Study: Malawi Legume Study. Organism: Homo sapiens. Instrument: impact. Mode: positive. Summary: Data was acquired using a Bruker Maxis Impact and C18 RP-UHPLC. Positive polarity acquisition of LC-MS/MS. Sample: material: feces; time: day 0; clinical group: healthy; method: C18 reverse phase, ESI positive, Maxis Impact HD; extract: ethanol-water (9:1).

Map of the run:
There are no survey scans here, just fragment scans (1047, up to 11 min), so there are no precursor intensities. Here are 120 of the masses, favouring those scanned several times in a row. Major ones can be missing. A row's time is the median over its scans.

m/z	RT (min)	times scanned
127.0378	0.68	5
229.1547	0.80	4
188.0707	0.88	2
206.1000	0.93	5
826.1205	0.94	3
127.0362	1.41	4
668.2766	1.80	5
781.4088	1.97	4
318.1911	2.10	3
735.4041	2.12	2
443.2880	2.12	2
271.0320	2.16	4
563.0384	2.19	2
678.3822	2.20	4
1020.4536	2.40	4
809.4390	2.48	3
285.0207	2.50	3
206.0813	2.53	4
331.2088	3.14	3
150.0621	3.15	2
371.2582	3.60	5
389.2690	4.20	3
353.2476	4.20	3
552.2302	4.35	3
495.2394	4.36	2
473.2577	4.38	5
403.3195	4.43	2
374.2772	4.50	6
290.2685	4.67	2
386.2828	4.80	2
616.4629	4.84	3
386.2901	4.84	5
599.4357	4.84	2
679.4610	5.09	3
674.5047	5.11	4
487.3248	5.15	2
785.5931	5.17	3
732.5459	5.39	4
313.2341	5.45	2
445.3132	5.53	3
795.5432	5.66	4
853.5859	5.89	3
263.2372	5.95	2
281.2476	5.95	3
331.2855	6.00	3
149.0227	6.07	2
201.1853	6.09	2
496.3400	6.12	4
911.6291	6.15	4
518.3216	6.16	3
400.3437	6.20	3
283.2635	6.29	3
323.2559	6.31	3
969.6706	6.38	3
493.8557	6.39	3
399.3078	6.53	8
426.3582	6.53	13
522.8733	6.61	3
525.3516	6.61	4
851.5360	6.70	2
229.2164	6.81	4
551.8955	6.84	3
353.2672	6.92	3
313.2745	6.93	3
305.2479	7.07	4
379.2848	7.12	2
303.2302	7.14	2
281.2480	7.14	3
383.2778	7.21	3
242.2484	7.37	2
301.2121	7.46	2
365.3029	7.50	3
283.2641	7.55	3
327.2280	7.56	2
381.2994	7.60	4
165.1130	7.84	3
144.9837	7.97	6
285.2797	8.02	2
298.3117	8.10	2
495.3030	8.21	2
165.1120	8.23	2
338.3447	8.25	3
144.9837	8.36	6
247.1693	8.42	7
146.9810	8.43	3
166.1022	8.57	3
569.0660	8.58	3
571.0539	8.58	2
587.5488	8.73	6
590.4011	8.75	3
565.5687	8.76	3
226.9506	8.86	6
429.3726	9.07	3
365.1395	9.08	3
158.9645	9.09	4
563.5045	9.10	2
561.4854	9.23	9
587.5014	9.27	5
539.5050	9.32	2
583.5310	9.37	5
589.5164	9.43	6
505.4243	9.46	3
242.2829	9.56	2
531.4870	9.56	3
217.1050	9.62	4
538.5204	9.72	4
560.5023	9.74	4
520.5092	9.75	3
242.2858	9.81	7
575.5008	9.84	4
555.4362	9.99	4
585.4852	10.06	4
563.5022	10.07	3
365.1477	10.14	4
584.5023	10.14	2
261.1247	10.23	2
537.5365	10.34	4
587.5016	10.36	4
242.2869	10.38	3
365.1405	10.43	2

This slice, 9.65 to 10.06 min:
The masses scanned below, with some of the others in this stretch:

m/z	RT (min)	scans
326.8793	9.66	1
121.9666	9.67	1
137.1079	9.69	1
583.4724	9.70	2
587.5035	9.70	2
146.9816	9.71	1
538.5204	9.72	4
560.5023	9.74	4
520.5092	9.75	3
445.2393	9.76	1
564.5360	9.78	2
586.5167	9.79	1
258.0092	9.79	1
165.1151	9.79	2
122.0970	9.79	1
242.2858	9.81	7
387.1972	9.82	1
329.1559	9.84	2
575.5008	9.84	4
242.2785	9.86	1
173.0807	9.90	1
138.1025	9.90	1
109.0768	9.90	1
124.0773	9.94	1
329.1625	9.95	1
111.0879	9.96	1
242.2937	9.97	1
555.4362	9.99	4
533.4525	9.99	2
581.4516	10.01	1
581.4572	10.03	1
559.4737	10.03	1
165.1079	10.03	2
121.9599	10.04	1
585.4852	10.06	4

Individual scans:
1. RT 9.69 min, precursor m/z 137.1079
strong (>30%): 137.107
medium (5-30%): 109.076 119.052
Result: C8H13N2+; most likely C8H12N2 as [M+H]+. No structure assigned. A better scan would help confirm this.
Ranked candidates for C8H12N2 [M+H]+:
  0.33 2-ethyl-3,5-dimethylpyrazine, CCc1ncc(C)nc1C
  0.25 3-Ethyl-2,5-dimethylpyrazine, CCc1nc(C)cnc1C
  0.06 2,5-diethylpyrazine, CCc1cnc(CC)cn1
  0.36 none of these
Assigned peaks:
  137.107: C8H13N2+ (precursor)
  109.076: C6H9N2+

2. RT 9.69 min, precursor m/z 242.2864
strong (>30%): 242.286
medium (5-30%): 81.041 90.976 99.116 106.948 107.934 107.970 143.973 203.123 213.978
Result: Best ion formula, uncertain: C16H36N+. A better scan would help confirm this.

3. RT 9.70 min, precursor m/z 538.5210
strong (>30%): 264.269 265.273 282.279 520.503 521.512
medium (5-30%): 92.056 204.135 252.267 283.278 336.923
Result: Lipid: Cer 18:1;O2/16:0 (C34H67NO3, [M+H]+).
Assigned peaks:
  282.279: C18H36NO+
  264.269: C18H34N+

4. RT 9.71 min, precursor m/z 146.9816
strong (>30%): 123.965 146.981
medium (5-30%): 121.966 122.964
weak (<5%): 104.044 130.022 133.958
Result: Likely inorganic or metal-containing ion.

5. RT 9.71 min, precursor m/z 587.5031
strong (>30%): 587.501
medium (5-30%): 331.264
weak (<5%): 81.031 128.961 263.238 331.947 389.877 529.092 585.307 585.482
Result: Best ion formula, uncertain: C38H67O4+.

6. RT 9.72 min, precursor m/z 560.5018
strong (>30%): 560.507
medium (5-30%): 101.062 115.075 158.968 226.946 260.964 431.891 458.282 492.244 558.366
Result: Comes out with scan 3, and together they fit one molecule, C34H67NO3, as [M+H]+ there and [M+Na]+ here. Going by this scan only: Best ion formula, uncertain: C36H66NO3+. A better scan would help confirm this.

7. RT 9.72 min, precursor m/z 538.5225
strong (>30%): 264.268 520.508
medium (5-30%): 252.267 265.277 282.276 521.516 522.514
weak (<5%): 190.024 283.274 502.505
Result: Fragments are those of a ceramide. Mass fits Cer 18:1;O2/16:0, C34H67NO3, as [M+H]+. Double-bond positions are not determined.
Assigned peaks:
  520.508: C34H66NO2+
  264.268: C18H34N+
  252.267: C17H34N+

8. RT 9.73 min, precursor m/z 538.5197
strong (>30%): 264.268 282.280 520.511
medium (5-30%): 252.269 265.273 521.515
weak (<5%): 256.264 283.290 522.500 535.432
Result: Level 3: Cer 18:1;O2/16:0 | C34H67NO3 | [M+H]+.
Assigned peaks:
  520.511: C34H66NO2+
  282.280: C18H36NO+
  264.268: C18H34N+
  256.264: C16H34NO+
  252.269: C17H34N+

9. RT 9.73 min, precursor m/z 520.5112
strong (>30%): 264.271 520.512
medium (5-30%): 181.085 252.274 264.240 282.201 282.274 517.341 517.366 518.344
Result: Elutes with scan 3, and together they fit one molecule, C34H67NO3, as [M+H]+ there and [M+H-H2O]+ here. So this ion is probably C34H66NO2+.
Assigned peaks:
  520.512: C34H66NO2+ (precursor)
  264.271: C18H34N+

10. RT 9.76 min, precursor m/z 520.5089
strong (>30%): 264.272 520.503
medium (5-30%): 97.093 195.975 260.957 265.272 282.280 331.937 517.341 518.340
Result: Appears at about the same time as scan 3, and the two masses fit one molecule, C34H67NO3, as [M+H]+ there and [M+H-H2O]+ here. The ion is then C34H66NO2+.

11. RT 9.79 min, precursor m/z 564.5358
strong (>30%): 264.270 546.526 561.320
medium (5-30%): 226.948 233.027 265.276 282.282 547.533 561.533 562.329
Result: Level 3: Cer 18:1;O2/18:1 | C36H69NO3 | [M+H]+. Double-bond positions are not determined.
Assigned peaks:
  546.526: C36H68NO2+
  264.270: C18H34N+

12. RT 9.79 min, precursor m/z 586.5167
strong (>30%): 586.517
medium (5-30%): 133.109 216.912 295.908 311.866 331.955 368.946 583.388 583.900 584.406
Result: Comes out with scan 11, and the two masses fit one molecule, C36H69NO3, as [M+H]+ there and [M+Na]+ here. So this ion is probably C36H69NNaO3+.

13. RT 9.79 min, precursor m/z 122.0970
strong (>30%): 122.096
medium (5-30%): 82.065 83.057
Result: C8H12N+; most likely C8H11N as [M+H]+. No structure assigned. A better scan would help confirm this.
Ranked candidates for C8H11N [M+H]+:
  0.04 9-azabicyclo[3.3.1]nona-1(9),3-diene, C1=CC2CCCC(=N2)C1
  0.04 CC1C=CN2CC=CC12 (in silico)
  0.03 octa-2,5,7-trien-1-imine, C=CC=CCC=CC=N
  0.89 none of these
Assigned peaks:
  122.096: C8H12N+ (precursor)
  82.065: C5H8N+

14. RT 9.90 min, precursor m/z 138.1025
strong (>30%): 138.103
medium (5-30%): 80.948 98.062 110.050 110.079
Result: Best ion formula, uncertain: C7H12N3+.

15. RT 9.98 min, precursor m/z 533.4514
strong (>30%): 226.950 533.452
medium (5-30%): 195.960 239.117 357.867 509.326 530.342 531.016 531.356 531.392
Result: Composition C32H62NaO4+; not identified further. Another ion of the same compound would help confirm this.

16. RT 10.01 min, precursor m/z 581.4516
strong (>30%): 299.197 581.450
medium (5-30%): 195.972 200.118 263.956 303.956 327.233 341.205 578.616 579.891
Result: Best ion formula, uncertain: C36H62NaO4+. A better scan would help confirm this.

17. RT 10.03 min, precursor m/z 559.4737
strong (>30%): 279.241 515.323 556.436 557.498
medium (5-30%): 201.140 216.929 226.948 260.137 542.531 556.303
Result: Best ion formula, uncertain: C36H63O4+. A better scan would help confirm this.

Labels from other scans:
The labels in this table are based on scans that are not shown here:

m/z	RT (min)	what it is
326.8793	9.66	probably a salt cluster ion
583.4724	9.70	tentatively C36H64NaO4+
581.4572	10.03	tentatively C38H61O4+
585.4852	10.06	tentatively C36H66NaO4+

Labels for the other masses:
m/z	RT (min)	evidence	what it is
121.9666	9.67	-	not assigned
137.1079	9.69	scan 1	probably C8H12N2 [M+H]+
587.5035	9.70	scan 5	tentatively C38H67O4+
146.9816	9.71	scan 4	probably an inorganic or metal-containing ion
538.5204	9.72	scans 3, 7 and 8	Cer 18:1;O2/16:0, C34H67NO3 [M+H]+
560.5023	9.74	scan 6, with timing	tentatively C36H66NO3+, though it may just be [M+Na]+ of the molecule that gives 538.5204 (Cer 18:1;O2/16:0)
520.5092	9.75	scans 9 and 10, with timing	probably [M+H-H2O]+ of the molecule that gives 538.5204 (Cer 18:1;O2/16:0)
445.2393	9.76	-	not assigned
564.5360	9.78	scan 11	Cer 18:1;O2/18:1, C36H69NO3 [M+H]+
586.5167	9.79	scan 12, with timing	probably [M+Na]+ of the molecule that gives 564.5360 (Cer 18:1;O2/18:1)
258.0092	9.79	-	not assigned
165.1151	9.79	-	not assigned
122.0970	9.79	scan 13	probably C8H11N [M+H]+
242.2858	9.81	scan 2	tentatively C16H36N+
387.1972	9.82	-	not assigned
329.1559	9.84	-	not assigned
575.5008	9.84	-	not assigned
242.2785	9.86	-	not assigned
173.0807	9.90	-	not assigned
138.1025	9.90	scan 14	tentatively C7H12N3+
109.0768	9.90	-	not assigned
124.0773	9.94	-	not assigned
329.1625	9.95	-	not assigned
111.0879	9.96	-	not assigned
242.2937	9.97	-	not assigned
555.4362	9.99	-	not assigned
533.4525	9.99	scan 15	probably C32H62NaO4+
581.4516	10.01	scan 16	tentatively C36H62NaO4+
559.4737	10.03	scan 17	tentatively C36H63O4+
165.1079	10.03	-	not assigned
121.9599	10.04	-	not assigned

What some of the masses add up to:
- At 9.72 min, 2 masses probably come from one molecule, Cer 18:1;O2/16:0 (C34H67NO3): 538.5204 [M+H]+ and 520.5092 [M+H-H2O]+.
- At 9.78 min, 2 masses probably come from one molecule, Cer 18:1;O2/18:1 (C36H69NO3): 564.5360 [M+H]+ and 586.5167 [M+Na]+.